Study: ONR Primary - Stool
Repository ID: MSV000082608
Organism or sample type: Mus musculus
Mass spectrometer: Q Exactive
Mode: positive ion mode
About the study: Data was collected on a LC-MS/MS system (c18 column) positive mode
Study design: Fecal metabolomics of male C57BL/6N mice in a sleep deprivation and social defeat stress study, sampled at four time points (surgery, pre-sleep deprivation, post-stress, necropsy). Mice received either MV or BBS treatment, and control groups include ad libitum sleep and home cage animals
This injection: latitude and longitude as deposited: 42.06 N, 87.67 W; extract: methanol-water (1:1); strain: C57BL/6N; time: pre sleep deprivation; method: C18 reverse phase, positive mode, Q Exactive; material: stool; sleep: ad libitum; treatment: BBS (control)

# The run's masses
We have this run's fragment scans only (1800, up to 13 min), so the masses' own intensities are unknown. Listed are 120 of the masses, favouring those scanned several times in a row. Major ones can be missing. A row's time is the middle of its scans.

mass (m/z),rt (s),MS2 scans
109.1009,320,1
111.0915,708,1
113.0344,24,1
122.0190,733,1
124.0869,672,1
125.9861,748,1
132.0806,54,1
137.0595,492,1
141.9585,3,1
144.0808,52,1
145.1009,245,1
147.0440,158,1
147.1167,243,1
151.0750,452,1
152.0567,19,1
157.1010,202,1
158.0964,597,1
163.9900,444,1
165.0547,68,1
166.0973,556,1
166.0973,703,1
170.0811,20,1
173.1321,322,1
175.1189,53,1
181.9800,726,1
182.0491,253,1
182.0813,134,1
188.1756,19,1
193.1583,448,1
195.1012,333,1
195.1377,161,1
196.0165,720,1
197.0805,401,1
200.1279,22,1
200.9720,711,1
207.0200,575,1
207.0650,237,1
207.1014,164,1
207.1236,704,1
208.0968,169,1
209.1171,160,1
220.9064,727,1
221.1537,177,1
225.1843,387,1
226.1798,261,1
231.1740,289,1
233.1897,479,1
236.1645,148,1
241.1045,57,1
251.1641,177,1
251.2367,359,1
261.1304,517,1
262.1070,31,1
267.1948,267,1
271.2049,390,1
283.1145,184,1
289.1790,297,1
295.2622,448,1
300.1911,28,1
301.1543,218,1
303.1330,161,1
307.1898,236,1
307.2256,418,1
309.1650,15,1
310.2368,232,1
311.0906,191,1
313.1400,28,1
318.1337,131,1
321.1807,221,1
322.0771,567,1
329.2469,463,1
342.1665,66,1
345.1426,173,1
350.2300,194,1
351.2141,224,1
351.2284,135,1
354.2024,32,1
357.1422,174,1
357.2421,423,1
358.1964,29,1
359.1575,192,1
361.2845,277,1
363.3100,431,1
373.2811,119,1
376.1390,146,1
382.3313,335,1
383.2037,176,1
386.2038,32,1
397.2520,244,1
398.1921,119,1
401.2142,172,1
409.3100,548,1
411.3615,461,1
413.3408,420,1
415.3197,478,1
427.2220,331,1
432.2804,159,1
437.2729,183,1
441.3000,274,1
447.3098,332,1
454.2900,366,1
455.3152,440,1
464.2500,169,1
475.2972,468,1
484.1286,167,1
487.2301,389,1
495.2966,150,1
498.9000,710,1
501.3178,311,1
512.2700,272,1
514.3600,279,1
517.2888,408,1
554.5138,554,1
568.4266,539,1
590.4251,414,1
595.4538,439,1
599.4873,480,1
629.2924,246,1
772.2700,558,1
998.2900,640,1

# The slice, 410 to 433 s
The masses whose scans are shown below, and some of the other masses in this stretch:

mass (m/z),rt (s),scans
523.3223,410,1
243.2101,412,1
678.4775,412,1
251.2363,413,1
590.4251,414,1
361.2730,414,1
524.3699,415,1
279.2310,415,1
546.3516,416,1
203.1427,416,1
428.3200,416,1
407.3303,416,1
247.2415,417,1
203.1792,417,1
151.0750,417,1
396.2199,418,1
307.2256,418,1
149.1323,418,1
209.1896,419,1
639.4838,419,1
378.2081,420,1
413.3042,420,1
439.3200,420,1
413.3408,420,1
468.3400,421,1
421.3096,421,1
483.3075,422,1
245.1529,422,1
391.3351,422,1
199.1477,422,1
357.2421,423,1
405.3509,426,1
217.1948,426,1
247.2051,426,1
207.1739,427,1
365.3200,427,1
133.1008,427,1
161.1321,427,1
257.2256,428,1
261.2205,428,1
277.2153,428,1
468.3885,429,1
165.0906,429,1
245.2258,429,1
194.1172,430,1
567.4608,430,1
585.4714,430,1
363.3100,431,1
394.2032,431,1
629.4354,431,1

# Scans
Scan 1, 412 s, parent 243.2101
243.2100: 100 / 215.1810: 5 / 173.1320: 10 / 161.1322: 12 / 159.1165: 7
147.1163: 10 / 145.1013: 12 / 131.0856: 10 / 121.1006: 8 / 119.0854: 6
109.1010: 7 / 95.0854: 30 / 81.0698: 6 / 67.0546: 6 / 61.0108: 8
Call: Composition C18H27+; not identified further. Confidence 0.98.
Peak formulas, by exact mass:
  67.0546 C5H7+
  81.0698 C6H9+
  95.0854 C7H11+
  109.1010 C8H13+
  119.0854 C9H11+
  121.1006 C9H13+
  131.0856 C10H11+
  145.1013 C11H13+
  147.1163 C11H15+
  159.1165 C12H15+
  161.1322 C12H17+
  173.1320 C13H17+
  243.2100 C18H27+ (precursor)
Ranked candidates:
  O=CC12CCCC1C1CCC3CCCCC3C1CC2 as [M+H-H2O]+ (13%)
  octadeca-2,4,6,8-tetraenal, CCCCCCCCCC=CC=CC=CC=CC=O as [M+H-H2O]+ (7%)
  C=C1CCC2C(C)(C)CCCC2(C)C1C=CC(C)=O as [M+H-H2O]+ (6%)
  CC12CC=C3C4=C(CCCC4)CCC3C1CCC2 as [M+H]+ (4%)
  other (70%)

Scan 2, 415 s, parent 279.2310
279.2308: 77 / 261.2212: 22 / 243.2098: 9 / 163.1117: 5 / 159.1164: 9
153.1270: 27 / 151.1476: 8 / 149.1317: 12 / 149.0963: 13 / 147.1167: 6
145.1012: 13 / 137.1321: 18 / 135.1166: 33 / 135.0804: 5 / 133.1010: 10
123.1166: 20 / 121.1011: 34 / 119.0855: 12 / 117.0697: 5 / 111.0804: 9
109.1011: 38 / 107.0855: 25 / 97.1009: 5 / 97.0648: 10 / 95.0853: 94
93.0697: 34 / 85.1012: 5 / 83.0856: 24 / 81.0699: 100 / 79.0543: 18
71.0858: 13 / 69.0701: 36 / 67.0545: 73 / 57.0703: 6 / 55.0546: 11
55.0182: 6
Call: Composition C18H31O2+; not identified further. Confidence 1.00. Likely class: Fatty Acyls. Possibly formed in the source.
Peak formulas, by exact mass:
  55.0182 C3H3O+
  55.0546 C4H7+
  57.0703 C4H9+
  67.0545 C5H7+
  69.0701 C5H9+
  71.0858 C5H11+
  79.0543 C6H7+
  81.0699 C6H9+
  83.0856 C6H11+
  85.1012 C6H13+
  93.0697 C7H9+
  95.0853 C7H11+
  97.0648 C6H9O+
  97.1009 C7H13+
  107.0855 C8H11+
  109.1011 C8H13+
  111.0804 C7H11O+
  117.0697 C9H9+
  119.0855 C9H11+
  121.1011 C9H13+
  123.1166 C9H15+
  133.1010 C10H13+
  135.0804 C9H11O+
  135.1166 C10H15+
  137.1321 C10H17+
  145.1012 C11H13+
  147.1167 C11H15+
  149.0963 C10H13O+
  149.1317 C11H17+
  151.1476 C11H19+
  153.1270 C10H17O+
  163.1117 C11H15O+
  243.2098 C18H27+
  261.2212 C18H29O+
  279.2308 C18H31O2+ (precursor)

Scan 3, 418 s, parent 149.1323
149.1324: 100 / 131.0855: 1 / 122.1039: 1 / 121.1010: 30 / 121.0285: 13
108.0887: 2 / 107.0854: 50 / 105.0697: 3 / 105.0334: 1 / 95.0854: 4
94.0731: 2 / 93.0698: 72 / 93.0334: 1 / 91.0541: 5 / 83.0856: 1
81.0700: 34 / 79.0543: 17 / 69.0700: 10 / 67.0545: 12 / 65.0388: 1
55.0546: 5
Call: Composition C11H17+; not identified further. Confidence 1.00.
Peak formulas, by exact mass:
  55.0546 C4H7+
  67.0545 C5H7+
  69.0700 C5H9+
  79.0543 C6H7+
  81.0700 C6H9+
  91.0541 C7H7+
  93.0698 C7H9+
  95.0854 C7H11+
  105.0697 C8H9+
  107.0854 C8H11+
  121.1010 C9H13+
  149.1324 C11H17+ (precursor)

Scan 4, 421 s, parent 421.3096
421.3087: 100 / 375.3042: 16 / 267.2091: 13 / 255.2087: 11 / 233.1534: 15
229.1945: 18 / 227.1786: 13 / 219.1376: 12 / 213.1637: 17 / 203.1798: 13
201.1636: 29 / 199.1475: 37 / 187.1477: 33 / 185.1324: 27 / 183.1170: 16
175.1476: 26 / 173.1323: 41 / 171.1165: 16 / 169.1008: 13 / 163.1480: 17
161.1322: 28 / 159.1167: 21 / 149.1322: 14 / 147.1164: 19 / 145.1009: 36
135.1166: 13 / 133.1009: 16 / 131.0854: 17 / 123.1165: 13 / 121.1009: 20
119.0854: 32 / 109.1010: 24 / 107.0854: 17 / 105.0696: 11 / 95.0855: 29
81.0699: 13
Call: Composition C29H41O2+; not identified further. Confidence 0.99.
Peak formulas, by exact mass:
  81.0699 C6H9+
  95.0855 C7H11+
  105.0696 C8H9+
  107.0854 C8H11+
  109.1010 C8H13+
  119.0854 C9H11+
  121.1009 C9H13+
  123.1165 C9H15+
  131.0854 C10H11+
  133.1009 C10H13+
  135.1166 C10H15+
  145.1009 C11H13+
  147.1164 C11H15+
  149.1322 C11H17+
  159.1167 C12H15+
  161.1322 C12H17+
  163.1480 C12H19+
  169.1008 C13H13+
  171.1165 C13H15+
  173.1323 C13H17+
  175.1476 C13H19+
  183.1170 C14H15+
  185.1324 C14H17+
  187.1477 C14H19+
  199.1475 C15H19+
  201.1636 C15H21+
  203.1798 C15H23+
  213.1637 C16H21+
  219.1376 C14H19O2+
  227.1786 C17H23+
  229.1945 C17H25+
  233.1534 C15H21O2+
  267.2091 C20H27+
  375.3042 C28H39+
  421.3087 C29H41O2+ (precursor)

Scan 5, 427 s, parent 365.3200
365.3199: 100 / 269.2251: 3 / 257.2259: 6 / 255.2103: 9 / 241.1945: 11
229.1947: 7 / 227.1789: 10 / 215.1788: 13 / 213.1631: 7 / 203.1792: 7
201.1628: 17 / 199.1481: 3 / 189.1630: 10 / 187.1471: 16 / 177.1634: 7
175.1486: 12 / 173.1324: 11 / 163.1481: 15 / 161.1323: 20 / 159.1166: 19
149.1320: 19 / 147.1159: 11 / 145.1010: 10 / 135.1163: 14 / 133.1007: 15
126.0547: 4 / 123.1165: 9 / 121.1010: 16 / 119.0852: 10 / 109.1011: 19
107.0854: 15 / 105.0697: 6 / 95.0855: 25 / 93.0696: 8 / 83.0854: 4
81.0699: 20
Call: Ion formula probably C27H41+. Confidence 0.88.
Peak formulas, by exact mass:
  81.0699 C6H9+
  83.0854 C6H11+
  93.0696 C7H9+
  95.0855 C7H11+
  105.0697 C8H9+
  107.0854 C8H11+
  109.1011 C8H13+
  119.0852 C9H11+
  121.1010 C9H13+
  123.1165 C9H15+
  133.1007 C10H13+
  135.1163 C10H15+
  145.1010 C11H13+
  147.1159 C11H15+
  149.1320 C11H17+
  159.1166 C12H15+
  161.1323 C12H17+
  163.1481 C12H19+
  173.1324 C13H17+
  175.1486 C13H19+
  177.1634 C13H21+
  187.1471 C14H19+
  189.1630 C14H21+
  199.1481 C15H19+
  201.1628 C15H21+
  203.1792 C15H23+
  213.1631 C16H21+
  215.1788 C16H23+
  227.1789 C17H23+
  229.1947 C17H25+
  241.1945 C18H25+
  255.2103 C19H27+
  257.2259 C19H29+
  269.2251 C20H29+
  365.3199 C27H41+ (precursor)

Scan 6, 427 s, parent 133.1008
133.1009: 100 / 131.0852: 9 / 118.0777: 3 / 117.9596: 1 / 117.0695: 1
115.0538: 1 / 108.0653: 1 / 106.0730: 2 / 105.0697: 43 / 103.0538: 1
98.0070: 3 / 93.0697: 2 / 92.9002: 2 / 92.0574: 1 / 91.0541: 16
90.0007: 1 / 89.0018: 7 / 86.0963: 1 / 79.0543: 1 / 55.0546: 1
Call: Composition C10H13+; not identified further. Confidence 1.00.
Peak formulas, by exact mass:
  91.0541 C7H7+
  93.0697 C7H9+
  105.0697 C8H9+
  133.1009 C10H13+ (precursor)

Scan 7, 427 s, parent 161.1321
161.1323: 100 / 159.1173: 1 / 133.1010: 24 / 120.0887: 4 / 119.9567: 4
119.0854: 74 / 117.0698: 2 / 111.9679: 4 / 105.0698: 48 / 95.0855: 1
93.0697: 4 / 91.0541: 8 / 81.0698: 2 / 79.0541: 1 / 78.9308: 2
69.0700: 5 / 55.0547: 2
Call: Composition C12H17+; not identified further. Confidence 0.99.
Peak formulas, by exact mass:
  69.0700 C5H9+
  91.0541 C7H7+
  93.0697 C7H9+
  105.0698 C8H9+
  119.0854 C9H11+
  133.1010 C10H13+
  161.1323 C12H17+ (precursor)

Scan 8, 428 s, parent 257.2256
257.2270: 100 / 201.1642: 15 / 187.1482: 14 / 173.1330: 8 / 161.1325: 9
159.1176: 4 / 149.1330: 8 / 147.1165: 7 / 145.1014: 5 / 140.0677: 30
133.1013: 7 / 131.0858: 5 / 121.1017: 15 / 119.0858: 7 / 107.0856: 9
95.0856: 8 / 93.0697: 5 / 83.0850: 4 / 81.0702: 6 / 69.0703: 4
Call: Composition C19H29+; not identified further. Confidence 0.95.
Peak formulas, by exact mass:
  69.0703 C5H9+
  81.0702 C6H9+
  83.0850 C6H11+
  93.0697 C7H9+
  95.0856 C7H11+
  107.0856 C8H11+
  119.0858 C9H11+
  121.1017 C9H13+
  131.0858 C10H11+
  133.1013 C10H13+
  145.1014 C11H13+
  147.1165 C11H15+
  149.1330 C11H17+
  159.1176 C12H15+
  161.1325 C12H17+
  173.1330 C13H17+
  187.1482 C14H19+
  201.1642 C15H21+
  257.2270 C19H29+ (precursor)

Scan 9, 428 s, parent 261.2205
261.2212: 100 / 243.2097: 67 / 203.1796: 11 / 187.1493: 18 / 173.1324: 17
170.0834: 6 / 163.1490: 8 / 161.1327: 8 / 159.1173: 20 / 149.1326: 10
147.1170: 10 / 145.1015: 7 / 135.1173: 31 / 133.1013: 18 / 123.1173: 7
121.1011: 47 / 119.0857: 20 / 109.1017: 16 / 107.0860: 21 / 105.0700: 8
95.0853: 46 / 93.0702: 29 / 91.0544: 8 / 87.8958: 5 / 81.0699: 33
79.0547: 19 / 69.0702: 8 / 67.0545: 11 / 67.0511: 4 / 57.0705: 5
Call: Composition C18H29O+; not identified further. Confidence 1.00.
Peak formulas, by exact mass:
  57.0705 C4H9+
  67.0545 C5H7+
  69.0702 C5H9+
  79.0547 C6H7+
  81.0699 C6H9+
  91.0544 C7H7+
  93.0702 C7H9+
  95.0853 C7H11+
  105.0700 C8H9+
  107.0860 C8H11+
  109.1017 C8H13+
  119.0857 C9H11+
  121.1011 C9H13+
  123.1173 C9H15+
  133.1013 C10H13+
  135.1173 C10H15+
  145.1015 C11H13+
  147.1170 C11H15+
  149.1326 C11H17+
  159.1173 C12H15+
  161.1327 C12H17+
  173.1324 C13H17+
  203.1796 C15H23+
  243.2097 C18H27+
  261.2212 C18H29O+ (precursor)

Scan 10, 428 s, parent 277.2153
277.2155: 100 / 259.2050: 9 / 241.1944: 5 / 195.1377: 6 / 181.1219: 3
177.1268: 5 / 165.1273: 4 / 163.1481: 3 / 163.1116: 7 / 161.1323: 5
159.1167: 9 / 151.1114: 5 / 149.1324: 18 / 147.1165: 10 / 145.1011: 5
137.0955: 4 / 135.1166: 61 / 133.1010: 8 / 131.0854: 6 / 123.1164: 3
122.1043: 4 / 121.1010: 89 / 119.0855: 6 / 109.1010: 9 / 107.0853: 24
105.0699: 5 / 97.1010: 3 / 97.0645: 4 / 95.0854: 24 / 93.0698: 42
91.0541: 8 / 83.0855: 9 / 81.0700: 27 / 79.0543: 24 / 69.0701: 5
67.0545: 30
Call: Composition C18H29O2+; not identified further. Confidence 1.00. Likely class: Fatty Acyls.
Peak formulas, by exact mass:
  67.0545 C5H7+
  69.0701 C5H9+
  79.0543 C6H7+
  81.0700 C6H9+
  83.0855 C6H11+
  91.0541 C7H7+
  93.0698 C7H9+
  95.0854 C7H11+
  97.0645 C6H9O+
  105.0699 C8H9+
  107.0853 C8H11+
  109.1010 C8H13+
  119.0855 C9H11+
  121.1010 C9H13+
  131.0854 C10H11+
  133.1010 C10H13+
  135.1166 C10H15+
  137.0955 C9H13O+
  145.1011 C11H13+
  147.1165 C11H15+
  149.1324 C11H17+
  151.1114 C10H15O+
  159.1167 C12H15+
  161.1323 C12H17+
  163.1116 C11H15O+
  165.1273 C11H17O+
  177.1268 C12H17O+
  195.1377 C12H19O2+
  241.1944 C18H25+
  259.2050 C18H27O+
  277.2155 C18H29O2+ (precursor)

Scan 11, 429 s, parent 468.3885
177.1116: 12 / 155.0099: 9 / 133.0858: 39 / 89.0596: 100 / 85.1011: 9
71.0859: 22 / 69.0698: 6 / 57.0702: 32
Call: [M+NH4]+ of C24H50O7; a weak lead is Hexaethylene glycol monododecyl ether, CCCCCCCCCCCCOCCOCCOCCOCCOCCOCCO or something close to it. Confidence 0.55. Likely class: Organooxygen compounds.
Peak formulas, by exact mass:
  57.0702 C4H9+
  69.0698 C5H9+
  71.0859 C5H11+
  85.1011 C6H13+

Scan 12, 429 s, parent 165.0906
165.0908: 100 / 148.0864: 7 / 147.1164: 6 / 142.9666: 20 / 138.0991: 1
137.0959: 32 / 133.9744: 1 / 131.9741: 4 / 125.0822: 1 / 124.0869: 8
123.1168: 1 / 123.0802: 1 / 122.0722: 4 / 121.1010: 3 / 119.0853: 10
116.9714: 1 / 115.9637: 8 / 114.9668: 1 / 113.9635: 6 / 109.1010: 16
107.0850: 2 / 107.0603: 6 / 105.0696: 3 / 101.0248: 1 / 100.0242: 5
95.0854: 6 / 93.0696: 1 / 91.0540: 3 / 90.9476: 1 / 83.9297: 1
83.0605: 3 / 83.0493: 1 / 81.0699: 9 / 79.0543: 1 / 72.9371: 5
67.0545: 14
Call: [M+H]+ of C10H12O2; best candidate, uncertain: Duroquinone, CC1=C(C)C(=O)C(C)=C(C)C1=O. Confidence 0.59.
Peak formulas, by exact mass:
  67.0545 C5H7+
  81.0699 C6H9+
  91.0540 C7H7+
  95.0854 C7H11+
  105.0696 C8H9+
  107.0850 C8H11+
  109.1010 C8H13+
  119.0853 C9H11+
  121.1010 C9H13+
  122.0722 C8H10O+•
  137.0959 C9H13O+
  165.0908 C10H13O2+ (precursor)
Ranked candidates for C10H12O2 [M+H]+:
  Duroquinone, CC1=C(C)C(=O)C(C)=C(C)C1=O (59%)
  CC1=C2CCC(C)C=C2OC1=O (4%)
  other (37%)

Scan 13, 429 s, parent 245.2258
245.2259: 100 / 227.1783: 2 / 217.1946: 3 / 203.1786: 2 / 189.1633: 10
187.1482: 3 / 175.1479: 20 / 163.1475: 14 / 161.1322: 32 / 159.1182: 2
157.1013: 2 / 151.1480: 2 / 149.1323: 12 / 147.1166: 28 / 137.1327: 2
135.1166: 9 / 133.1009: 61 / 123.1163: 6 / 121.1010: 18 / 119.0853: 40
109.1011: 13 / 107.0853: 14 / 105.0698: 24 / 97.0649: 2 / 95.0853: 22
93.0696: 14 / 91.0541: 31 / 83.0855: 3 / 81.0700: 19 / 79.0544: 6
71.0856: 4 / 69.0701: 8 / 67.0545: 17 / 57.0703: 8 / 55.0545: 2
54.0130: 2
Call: Composition C18H29+; not identified further. Confidence 1.00.
Peak formulas, by exact mass:
  57.0703 C4H9+
  67.0545 C5H7+
  69.0701 C5H9+
  71.0856 C5H11+
  79.0544 C6H7+
  81.0700 C6H9+
  83.0855 C6H11+
  91.0541 C7H7+
  93.0696 C7H9+
  95.0853 C7H11+
  105.0698 C8H9+
  107.0853 C8H11+
  109.1011 C8H13+
  119.0853 C9H11+
  121.1010 C9H13+
  123.1163 C9H15+
  133.1009 C10H13+
  135.1166 C10H15+
  147.1166 C11H15+
  149.1323 C11H17+
  151.1480 C11H19+
  161.1322 C12H17+
  163.1475 C12H19+
  175.1479 C13H19+
  187.1482 C14H19+
  189.1633 C14H21+
  217.1946 C16H25+
  245.2259 C18H29+ (precursor)

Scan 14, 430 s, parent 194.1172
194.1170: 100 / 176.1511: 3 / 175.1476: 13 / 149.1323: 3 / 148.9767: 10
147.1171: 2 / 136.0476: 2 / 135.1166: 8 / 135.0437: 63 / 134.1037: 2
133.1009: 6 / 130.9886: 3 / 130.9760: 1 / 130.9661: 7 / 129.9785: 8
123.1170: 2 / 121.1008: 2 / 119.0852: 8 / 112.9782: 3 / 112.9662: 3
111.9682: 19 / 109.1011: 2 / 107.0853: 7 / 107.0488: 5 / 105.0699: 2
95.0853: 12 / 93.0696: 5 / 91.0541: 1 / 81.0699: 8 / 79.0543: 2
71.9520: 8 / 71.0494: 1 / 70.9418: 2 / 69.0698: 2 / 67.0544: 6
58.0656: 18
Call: Ion C11H16NO2+, likely [M+H]+ of C11H15NO2; structure open. Confidence 0.78.
Peak formulas, by exact mass:
  58.0656 C3H8N+
  67.0544 C5H7+
  81.0699 C6H9+
  93.0696 C7H9+
  95.0853 C7H11+
  107.0488 C7H7O+
  107.0853 C8H11+
  119.0852 C9H11+
  133.1009 C10H13+
  135.0437 C8H7O2+
  135.1166 C10H15+
  194.1170 C11H16NO2+ (precursor)

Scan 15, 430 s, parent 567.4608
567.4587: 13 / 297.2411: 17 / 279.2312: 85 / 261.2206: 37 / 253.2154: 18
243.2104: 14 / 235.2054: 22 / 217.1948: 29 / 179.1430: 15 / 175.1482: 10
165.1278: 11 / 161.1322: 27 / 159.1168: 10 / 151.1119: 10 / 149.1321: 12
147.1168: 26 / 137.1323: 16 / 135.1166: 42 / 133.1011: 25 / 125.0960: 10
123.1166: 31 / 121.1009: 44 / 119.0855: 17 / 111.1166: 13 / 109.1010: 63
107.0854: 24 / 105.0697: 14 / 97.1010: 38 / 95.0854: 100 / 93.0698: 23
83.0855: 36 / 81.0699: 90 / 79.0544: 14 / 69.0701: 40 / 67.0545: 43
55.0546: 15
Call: Ion formula probably C34H63O6+. Confidence 0.53.
Peak formulas, by exact mass:
  55.0546 C4H7+
  67.0545 C5H7+
  69.0701 C5H9+
  79.0544 C6H7+
  81.0699 C6H9+
  83.0855 C6H11+
  93.0698 C7H9+
  95.0854 C7H11+
  97.1010 C7H13+
  105.0697 C8H9+
  107.0854 C8H11+
  109.1010 C8H13+
  111.1166 C8H15+
  119.0855 C9H11+
  121.1009 C9H13+
  123.1166 C9H15+
  125.0960 C8H13O+
  133.1011 C10H13+
  135.1166 C10H15+
  137.1323 C10H17+
  147.1168 C11H15+
  149.1321 C11H17+
  151.1119 C10H15O+
  159.1168 C12H15+
  161.1322 C12H17+
  165.1278 C11H17O+
  175.1482 C13H19+
  179.1430 C12H19O+
  217.1948 C16H25+
  235.2054 C16H27O+
  243.2104 C18H27+
  253.2154 C16H29O2+
  261.2206 C18H29O+
  279.2312 C18H31O2+
  297.2411 C18H33O3+
  567.4587 C34H63O6+ (precursor)

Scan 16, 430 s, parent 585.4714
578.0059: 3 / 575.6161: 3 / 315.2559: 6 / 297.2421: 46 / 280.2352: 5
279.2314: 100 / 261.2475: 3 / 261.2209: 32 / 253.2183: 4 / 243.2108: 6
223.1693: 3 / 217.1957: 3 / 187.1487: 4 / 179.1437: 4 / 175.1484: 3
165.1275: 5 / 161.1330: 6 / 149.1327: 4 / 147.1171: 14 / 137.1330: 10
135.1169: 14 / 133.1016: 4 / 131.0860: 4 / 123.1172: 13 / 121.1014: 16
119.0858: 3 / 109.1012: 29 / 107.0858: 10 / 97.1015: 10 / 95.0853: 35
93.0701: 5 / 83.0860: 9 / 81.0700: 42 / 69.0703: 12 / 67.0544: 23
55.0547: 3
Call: Ion formula probably C34H65O7+.
Peak formulas, by exact mass:
  67.0544 C5H7+
  69.0703 C5H9+
  81.0700 C6H9+
  83.0860 C6H11+
  93.0701 C7H9+
  95.0853 C7H11+
  97.1015 C7H13+
  107.0858 C8H11+
  109.1012 C8H13+
  121.1014 C9H13+
  123.1172 C9H15+
  131.0860 C10H11+
  133.1016 C10H13+
  135.1169 C10H15+
  137.1330 C10H17+
  147.1171 C11H15+
  161.1330 C12H17+
  165.1275 C11H17O+
  243.2108 C18H27+
  261.2209 C18H29O+
  279.2314 C18H31O2+
  297.2421 C18H33O3+

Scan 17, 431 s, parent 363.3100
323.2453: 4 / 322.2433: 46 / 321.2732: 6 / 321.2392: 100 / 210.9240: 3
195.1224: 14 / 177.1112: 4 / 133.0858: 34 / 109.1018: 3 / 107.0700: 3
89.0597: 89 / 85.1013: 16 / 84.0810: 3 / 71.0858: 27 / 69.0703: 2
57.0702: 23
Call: Composition C20H43O5+; not identified further. Confidence 0.99. Likely class: Organooxygen compounds.
Peak formulas, by exact mass:
  57.0702 C4H9+
  71.0858 C5H11+
  85.1013 C6H13+
  195.1224 C8H19O5+

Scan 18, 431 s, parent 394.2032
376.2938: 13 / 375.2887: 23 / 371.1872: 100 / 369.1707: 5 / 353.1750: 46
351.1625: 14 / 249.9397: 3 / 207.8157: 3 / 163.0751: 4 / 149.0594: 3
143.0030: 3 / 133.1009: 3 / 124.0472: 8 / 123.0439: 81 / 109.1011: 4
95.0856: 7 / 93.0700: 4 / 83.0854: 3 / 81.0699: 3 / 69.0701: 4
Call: Low-mass fragments fit 123.0439 C7H7O2+, 95.0856 C7H11+.

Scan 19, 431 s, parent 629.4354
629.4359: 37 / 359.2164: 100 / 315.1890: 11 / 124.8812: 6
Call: Ion formula probably C32H58N6NaO5+. Confidence 0.52.
Peak formulas, by exact mass:
  359.2164 C16H28N6NaO2+
  629.4359 C32H58N6NaO5+ (precursor)
Ranked candidates for C32H58N6O5 [M+Na]+:
  Tasidotin, CC(C)C(NC(=O)C(C(C)C)N(C)C)C(=O)N(C)C(C(=O)N1CCCC1C(=O)N1CCCC1C(=O)NC(C)(C)C)C(C)C (27%)
  other (73%)

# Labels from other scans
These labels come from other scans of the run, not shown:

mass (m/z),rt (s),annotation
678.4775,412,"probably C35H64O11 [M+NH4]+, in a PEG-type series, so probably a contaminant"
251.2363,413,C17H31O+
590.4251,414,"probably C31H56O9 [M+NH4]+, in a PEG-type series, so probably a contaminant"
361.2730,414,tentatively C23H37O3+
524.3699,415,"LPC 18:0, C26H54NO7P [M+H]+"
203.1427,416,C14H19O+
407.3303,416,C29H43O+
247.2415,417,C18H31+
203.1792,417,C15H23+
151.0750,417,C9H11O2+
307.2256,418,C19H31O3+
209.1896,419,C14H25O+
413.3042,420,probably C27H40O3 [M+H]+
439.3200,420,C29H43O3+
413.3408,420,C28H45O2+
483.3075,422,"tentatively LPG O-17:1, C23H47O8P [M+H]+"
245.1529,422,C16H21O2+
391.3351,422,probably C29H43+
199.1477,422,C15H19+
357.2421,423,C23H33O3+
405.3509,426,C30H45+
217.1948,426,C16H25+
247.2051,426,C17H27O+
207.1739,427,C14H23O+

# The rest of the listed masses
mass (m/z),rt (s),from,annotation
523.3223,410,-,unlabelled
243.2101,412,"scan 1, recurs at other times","C18H27+ (perhaps background, or a peak's tail)"
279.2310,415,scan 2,C18H31O2+
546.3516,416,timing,probably [M+Na]+ of the molecule that gives 524.3699 (LPC 18:0)
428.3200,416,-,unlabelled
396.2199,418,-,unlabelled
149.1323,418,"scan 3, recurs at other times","C11H17+ (perhaps background, or a peak's tail)"
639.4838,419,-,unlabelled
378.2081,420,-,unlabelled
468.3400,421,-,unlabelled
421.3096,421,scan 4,C29H41O2+
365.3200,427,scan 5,tentatively C27H41+
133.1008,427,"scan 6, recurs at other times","C10H13+ (perhaps background, or a peak's tail)"
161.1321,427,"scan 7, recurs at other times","C12H17+ (perhaps background, or a peak's tail)"
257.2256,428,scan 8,C19H29+
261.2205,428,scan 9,C18H29O+
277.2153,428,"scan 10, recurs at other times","C18H29O2+ (perhaps background, or a peak's tail)"
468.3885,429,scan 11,"tentatively Hexaethylene glycol monododecyl ether or an isomer, C24H50O7 [M+NH4]+, usually a lab contaminant"
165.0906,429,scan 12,"tentatively Duroquinone, C10H12O2 [M+H]+"
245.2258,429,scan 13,C18H29+
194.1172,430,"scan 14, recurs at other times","probably C11H15NO2 [M+H]+ (perhaps background, or a peak's tail)"
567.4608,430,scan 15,tentatively C34H63O6+
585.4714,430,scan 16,tentatively C34H65O7+
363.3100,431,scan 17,C20H43O5+
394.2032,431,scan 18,unlabelled
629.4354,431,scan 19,tentatively C32H58N6NaO5+

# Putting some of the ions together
- At 415 s, 2 masses probably come from one molecule, LPC 18:0 (C26H54NO7P): 524.3699 [M+H]+ and 546.3516 [M+Na]+.